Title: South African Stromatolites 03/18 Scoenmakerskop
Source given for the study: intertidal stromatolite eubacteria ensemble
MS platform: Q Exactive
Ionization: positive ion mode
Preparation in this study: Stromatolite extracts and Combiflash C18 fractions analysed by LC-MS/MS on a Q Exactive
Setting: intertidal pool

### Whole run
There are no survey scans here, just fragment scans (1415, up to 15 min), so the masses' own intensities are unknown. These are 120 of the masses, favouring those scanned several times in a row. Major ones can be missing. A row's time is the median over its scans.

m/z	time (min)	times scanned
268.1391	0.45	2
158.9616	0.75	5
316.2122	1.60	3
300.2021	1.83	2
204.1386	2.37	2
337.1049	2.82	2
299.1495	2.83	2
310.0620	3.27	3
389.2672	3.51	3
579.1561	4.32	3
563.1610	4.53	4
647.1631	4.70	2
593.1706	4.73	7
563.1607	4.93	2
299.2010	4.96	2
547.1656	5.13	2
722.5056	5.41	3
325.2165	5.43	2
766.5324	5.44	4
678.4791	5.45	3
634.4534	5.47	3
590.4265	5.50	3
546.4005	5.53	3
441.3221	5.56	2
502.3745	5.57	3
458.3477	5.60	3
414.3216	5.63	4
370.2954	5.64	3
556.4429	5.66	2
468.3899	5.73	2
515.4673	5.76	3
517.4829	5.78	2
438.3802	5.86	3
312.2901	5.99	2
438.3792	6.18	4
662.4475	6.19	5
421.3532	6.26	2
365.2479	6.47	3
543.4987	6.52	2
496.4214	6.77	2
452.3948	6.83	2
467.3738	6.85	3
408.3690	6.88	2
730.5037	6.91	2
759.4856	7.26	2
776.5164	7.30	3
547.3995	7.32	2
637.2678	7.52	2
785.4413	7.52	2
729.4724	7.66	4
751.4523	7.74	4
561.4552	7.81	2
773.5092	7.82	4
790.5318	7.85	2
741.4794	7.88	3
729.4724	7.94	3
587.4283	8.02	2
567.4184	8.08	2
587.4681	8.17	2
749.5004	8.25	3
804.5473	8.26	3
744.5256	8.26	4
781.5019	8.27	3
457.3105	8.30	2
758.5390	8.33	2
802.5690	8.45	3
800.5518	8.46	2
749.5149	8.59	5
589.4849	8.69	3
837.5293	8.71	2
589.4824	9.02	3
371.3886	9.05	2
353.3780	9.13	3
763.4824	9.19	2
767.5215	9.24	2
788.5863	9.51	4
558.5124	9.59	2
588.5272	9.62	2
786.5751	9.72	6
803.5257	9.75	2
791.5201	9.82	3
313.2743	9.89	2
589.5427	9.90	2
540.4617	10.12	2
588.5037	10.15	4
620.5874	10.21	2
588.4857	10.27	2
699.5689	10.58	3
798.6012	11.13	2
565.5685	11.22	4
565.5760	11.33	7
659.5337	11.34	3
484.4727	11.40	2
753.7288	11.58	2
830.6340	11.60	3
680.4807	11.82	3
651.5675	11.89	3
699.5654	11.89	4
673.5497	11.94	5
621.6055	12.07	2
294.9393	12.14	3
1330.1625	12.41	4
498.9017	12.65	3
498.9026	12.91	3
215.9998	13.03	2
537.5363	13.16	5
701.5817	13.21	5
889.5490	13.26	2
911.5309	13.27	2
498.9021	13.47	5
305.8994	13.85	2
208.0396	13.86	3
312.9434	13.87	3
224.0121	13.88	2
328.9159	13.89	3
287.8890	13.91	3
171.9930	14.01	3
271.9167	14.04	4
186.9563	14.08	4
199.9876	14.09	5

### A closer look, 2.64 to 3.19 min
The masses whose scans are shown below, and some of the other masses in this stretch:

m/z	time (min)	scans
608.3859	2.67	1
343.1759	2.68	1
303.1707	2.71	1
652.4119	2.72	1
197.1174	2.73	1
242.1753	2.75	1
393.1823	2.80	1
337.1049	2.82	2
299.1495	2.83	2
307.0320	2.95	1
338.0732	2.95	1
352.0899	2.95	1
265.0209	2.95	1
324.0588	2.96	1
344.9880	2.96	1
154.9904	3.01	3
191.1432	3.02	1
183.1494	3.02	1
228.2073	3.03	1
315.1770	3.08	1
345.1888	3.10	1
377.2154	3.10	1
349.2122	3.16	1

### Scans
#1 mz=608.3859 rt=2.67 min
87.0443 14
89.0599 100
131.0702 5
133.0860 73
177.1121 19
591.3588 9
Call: [M+NH4]+ of C26H54O14. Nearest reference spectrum HO-PEG13-OH, OCCOCCOCCOCCOCCOCCOCCOCCOCCOCCOCCOCCOCCO; the fit is partial, so an isomer is as likely.
Annotated peaks: 87.0443: C4H7O2+; 89.0599: C4H9O2+; 133.0860: C6H13O3+; 177.1121: C8H17O4+

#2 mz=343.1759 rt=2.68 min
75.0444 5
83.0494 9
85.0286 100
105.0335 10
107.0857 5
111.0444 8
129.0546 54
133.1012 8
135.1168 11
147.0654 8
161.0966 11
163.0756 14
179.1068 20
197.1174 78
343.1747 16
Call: Likely formula C17H26O7 ([M+H]+, ion C17H27O7+). Confidence 0.73.
Annotated peaks: 75.0444: C3H7O2+; 83.0494: C5H7O+; 85.0286: C4H5O2+; 105.0335: C7H5O+; 107.0857: C8H11+; 111.0444: C6H7O2+; 129.0546: C6H9O3+; 133.1012: C10H13+; 135.1168: C10H15+; 147.0654: C6H11O4+; 161.0966: C11H13O+; 163.0756: C10H11O2+; 179.1068: C11H15O2+; 197.1174: C11H17O3+; 343.1747: C17H27O7+ precursor

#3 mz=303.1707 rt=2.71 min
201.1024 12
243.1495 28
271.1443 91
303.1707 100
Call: Likely formula C17H22N2O3 ([M+H]+, ion C17H23N2O3+). Confidence 0.96.
Annotated peaks: 201.1024: C12H13N2O+; 243.1495: C15H19N2O+ (loss of C2H4O2); 271.1443: C16H19N2O2+ (loss of CH4O); 303.1707: C17H23N2O3+ precursor

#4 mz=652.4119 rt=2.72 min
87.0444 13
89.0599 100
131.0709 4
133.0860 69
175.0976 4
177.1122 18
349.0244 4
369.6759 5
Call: Tentative: HO-PEG14-OH (C28H58O15, [M+NH4]+), OCCOCCOCCOCCOCCOCCOCCOCCOCCOCCOCCOCCOCCOCCO, or a close isomer.
Annotated peaks: 87.0444: C4H7O2+; 89.0599: C4H9O2+; 131.0709: C6H11O3+; 133.0860: C6H13O3+; 175.0976: C8H15O4+; 177.1122: C8H17O4+

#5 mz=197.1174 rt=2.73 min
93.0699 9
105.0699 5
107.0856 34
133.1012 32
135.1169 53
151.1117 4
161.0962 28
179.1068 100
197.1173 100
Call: Loliolide, C11H16O3, [M+H]+, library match (level 2). SMILES CC1(C)CC(O)CC2(C)OC(=O)C=C12.
Annotated peaks: 93.0699: C7H9+; 105.0699: C8H9+ (loss of C3H8O3); 107.0856: C8H11+ (loss of C3H6O3); 133.1012: C10H13+ (loss of CH2O2 + H2O); 135.1169: C10H15+ (loss of CH2O3); 151.1117: C10H15O+ (loss of CH2O2); 161.0962: C11H13O+ (loss of 2 H2O); 179.1068: C11H15O2+ (loss of H2O); 197.1173: C11H17O3+ precursor

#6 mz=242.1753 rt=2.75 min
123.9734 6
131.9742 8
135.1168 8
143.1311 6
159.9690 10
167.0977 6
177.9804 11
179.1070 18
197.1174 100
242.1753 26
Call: Tentative composition C13H24NO3+. Confidence 0.78.
Annotated peaks: 135.1168: C10H15+; 179.1070: C11H15O2+; 197.1174: C11H17O3+ (loss of C2H7N); 242.1753: C13H24NO3+ precursor

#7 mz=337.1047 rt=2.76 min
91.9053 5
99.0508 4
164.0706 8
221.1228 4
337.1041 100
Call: Tentative composition C15H22KO6+. Another ion of the same compound would help confirm this.

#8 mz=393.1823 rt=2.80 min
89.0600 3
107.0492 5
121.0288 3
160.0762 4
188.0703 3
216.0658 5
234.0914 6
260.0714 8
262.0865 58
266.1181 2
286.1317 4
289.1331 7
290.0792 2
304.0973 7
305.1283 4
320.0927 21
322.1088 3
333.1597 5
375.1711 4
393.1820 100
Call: Candidate ion formulas, none certain: C20H26FN2O5+ 0.73; C23H25N2O4+ 0.27. Top candidate: [M+H]+ of C20H25FN2O5. Under C20H26FN2O5+: assigned product ions: 375.1711 C20H24FN2O4+, 322.1088 C16H17FNO5+, 320.0927 C16H15FNO5+, 305.1283 C19H17N2O2+, 304.0973 C16H15FNO4+, 289.1331 C19H17N2O+, 262.0865 C17H12NO2+, 260.0714 C14H11FNO3+, 216.0658 C12H10NO3+, 188.0703 C11H10NO2+, 107.0492 C7H7O+.

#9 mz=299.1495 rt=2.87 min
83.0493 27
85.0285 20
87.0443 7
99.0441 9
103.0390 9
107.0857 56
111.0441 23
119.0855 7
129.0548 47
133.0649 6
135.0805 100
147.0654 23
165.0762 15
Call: Likely formula C15H22O6 ([M+H]+, ion C15H23O6+). Confidence 0.98.
Possible structures for C15H22O6 [M+H]+ (probability): Cc1ccc(C2OCC(O)C(C(O)C(O)CO)O2)cc1C (0.17); Cc1ccc(C2OC(CO)C(O)C(C(O)CO)O2)cc1C (0.08); Cc1ccc(C2OCC(O)C(C(O)C(O)CO)O2)c(C)c1 (0.06); something else (0.69)
Annotated peaks: 83.0493: C5H7O+; 85.0285: C4H5O2+; 87.0443: C4H7O2+; 99.0441: C5H7O2+; 103.0390: C4H7O3+; 107.0857: C8H11+; 111.0441: C6H7O2+; 119.0855: C9H11+; 129.0548: C6H9O3+; 133.0649: C9H9O+; 135.0805: C9H11O+; 147.0654: C6H11O4+; 165.0762: C6H13O5+

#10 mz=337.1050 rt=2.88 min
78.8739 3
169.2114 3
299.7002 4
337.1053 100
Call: Elutes with scan 9, and the two masses fit one molecule, C15H22O6, as [M+H]+ there and [M+K]+ here. The ion is then C15H22KO6+.

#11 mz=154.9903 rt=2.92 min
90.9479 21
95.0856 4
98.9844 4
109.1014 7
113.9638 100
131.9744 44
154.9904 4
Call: Likely inorganic or metal-containing ion. Confidence 0.80.

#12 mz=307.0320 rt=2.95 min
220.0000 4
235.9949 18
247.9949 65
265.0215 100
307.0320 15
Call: Tentative composition C12H11N4O2S2+. Confidence 0.54.
Annotated peaks: 220.0000: C9H6N3S2+ (loss of C3H5NO2); 235.9949: C9H6N3OS2+ (loss of C3H5NO); 247.9949: C10H6N3OS2+ (loss of C2H5NO); 265.0215: C10H9N4OS2+ (loss of C2H2O); 307.0320: C12H11N4O2S2+ precursor

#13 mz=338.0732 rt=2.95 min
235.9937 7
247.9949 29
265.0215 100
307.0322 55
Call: Losses from the precursor: CH5N to 307.0322.

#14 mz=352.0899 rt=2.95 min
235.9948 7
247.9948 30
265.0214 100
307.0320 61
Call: Losses from the precursor: C2H7N to 307.0320.

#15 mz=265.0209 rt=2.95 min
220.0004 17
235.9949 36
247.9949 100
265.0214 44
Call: Likely formula C10H8N4OS2 ([M+H]+, ion C10H9N4OS2+). Confidence 0.71.
Annotated peaks: 220.0004: C9H6N3S2+ (loss of CH3NO); 235.9949: C9H6N3OS2+ (loss of CH3N); 247.9949: C10H6N3OS2+ (loss of NH3); 265.0214: C10H9N4OS2+ precursor

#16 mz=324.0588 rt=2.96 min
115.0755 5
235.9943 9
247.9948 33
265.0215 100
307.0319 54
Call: Tentative composition C12H14N5O2S2+. Confidence 0.52.
Possible structures for C12H10N4O2S2 [M+NH4]+ (probability): CC(=O)Nc1nc2cc3sc(NC(C)=O)nc3cc2s1 (0.11); something else (0.89)
Annotated peaks: 115.0755: C6H11O2+; 235.9943: C9H6N3OS2+ (loss of C3H8N2O); 247.9948: C10H6N3OS2+ (loss of C2H8N2O); 265.0215: C10H9N4OS2+ (loss of C2H5NO); 307.0319: C12H11N4O2S2+ (loss of NH3)

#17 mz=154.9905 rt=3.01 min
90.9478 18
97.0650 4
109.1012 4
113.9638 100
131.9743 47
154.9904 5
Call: Likely iron adduct ion: FeC4H7N2O+. Confidence 0.92.

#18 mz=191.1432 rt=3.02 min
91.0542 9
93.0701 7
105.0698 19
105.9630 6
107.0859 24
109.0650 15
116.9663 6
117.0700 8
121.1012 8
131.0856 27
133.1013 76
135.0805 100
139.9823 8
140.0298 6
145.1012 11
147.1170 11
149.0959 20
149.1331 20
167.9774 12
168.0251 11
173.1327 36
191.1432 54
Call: The ion is C13H19O+. Confidence 1.00.
Possible structures (probability): 4-(2,6,6-trimethylcyclohex-2-en-1-ylidene)but-3-en-2-one, CC(=O)C=C=C1C(C)=CCCC1(C)C as [M+H]+ (0.13); hydroxy-beta-ionone, CC(=O)C=CC1=C(C)CC(O)CC1(C)C as [M+H-H2O]+ (0.06); something else (0.81)
Annotated peaks: 91.0542: C7H7+; 93.0701: C7H9+ (loss of C6H10O); 105.0698: C8H9+ (loss of C5H10O); 107.0859: C8H11+ (loss of C5H8O); 109.0650: C7H9O+ (loss of C6H10); 117.0700: C9H9+ (loss of C4H10O); 121.1012: C9H13+ (loss of C4H6O); 131.0856: C10H11+ (loss of C3H8O); 133.1013: C10H13+ (loss of C3H6O); 135.0805: C9H11O+ (loss of C4H8); 145.1012: C11H13+ (loss of C2H6O); 147.1170: C11H15+ (loss of C2H4O); 149.0959: C10H13O+ (loss of C3H6); 149.1331: C11H17+ (loss of C2H2O); 173.1327: C13H17+ (loss of H2O); 191.1432: C13H19O+ precursor

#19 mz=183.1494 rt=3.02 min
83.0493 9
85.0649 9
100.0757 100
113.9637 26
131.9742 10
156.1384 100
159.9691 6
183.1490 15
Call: Likely formula C10H18N2O ([M+H]+, ion C10H19N2O+). Confidence 0.95.
Annotated peaks: 83.0493: C5H7O+; 85.0649: C5H9O+ (loss of C5H10N2); 100.0757: C5H10NO+ (loss of C5H9N); 156.1384: C9H18NO+ (loss of HCN); 183.1490: C10H19N2O+ precursor

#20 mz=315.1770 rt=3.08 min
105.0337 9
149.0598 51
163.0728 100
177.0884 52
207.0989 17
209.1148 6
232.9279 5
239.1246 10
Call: Tentative composition C12H23N6O4+. Another ion of the same compound would help confirm this. Confidence 0.56.
Annotated peaks: 105.0337: C7H5O+; 163.0728: C6H7N6+; 209.1148: C8H13N6O+; 239.1246: C9H15N6O2+ (loss of C3H8O2)

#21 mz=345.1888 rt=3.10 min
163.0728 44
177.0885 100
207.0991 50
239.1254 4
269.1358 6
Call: Tentative composition C13H25N6O5+. Another ion of the same compound would help confirm this. Confidence 0.75.
Annotated peaks: 163.0728: C6H7N6+; 177.0885: C7H9N6+; 239.1254: C9H15N6O2+; 269.1358: C10H17N6O3+ (loss of C3H8O2)

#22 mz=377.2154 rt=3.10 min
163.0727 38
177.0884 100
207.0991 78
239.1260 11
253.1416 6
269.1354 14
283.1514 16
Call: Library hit: COCN(CO)c1nc(N(COC)COC)nc(N(COC)COC)n1; C14H28N6O6; [M+H]+.
Annotated peaks: 163.0727: C6H7N6+; 177.0884: C7H9N6+; 207.0991: C8H11N6O+; 239.1260: C11H17N3O3+•; 283.1514: C11H19N6O3+

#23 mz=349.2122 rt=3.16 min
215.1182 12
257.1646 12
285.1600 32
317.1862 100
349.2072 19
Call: Likely formula C19H28N2O4 ([M+H]+, ion C19H29N2O4+). Confidence 0.86.
Annotated peaks: 215.1182: C13H15N2O+; 257.1646: C16H21N2O+ (loss of C3H8O3); 285.1600: C17H21N2O2+; 317.1862: C18H25N2O3+ (loss of CH4O)

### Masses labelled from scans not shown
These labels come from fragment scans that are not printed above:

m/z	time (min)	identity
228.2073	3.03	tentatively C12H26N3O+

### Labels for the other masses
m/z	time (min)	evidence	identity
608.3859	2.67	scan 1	tentatively HO-PEG13-OH or an isomer, C26H54O14 [M+NH4]+, usually a lab contaminant
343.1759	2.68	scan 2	probably C17H26O7 [M+H]+
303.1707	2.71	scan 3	probably C17H22N2O3 [M+H]+
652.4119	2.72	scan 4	tentatively HO-PEG14-OH or an isomer, C28H58O15 [M+NH4]+, usually a lab contaminant
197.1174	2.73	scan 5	putatively Loliolide, C11H16O3 [M+H]+
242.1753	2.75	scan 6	tentatively C13H24NO3+
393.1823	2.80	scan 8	unlabelled
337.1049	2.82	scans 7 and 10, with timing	probably [M+K]+ of the molecule that gives 299.1495 (C15H22O6)
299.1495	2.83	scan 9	probably C15H22O6 [M+H]+
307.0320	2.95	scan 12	tentatively C12H11N4O2S2+
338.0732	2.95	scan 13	unlabelled
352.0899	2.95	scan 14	unlabelled
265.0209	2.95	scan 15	probably C10H8N4OS2 [M+H]+
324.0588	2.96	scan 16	tentatively C12H14N5O2S2+
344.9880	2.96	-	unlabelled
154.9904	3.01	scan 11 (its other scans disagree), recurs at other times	probably an inorganic or metal-containing ion (perhaps background, or a peak's tail)
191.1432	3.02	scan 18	C13H19O+
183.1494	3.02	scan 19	probably C10H18N2O [M+H]+
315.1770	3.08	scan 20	tentatively C12H23N6O4+
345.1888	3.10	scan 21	tentatively C13H25N6O5+
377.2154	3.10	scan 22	putatively COCN(CO)c1nc(N(COC)COC)nc(N(COC)COC)n1, C14H28N6O6 [M+H]+, usually a lab contaminant
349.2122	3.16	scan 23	probably C19H28N2O4 [M+H]+

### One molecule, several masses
- At 2.83 min, 2 masses probably come from one molecule, C15H22O6: 299.1495 [M+H]+ and 337.1049 [M+K]+.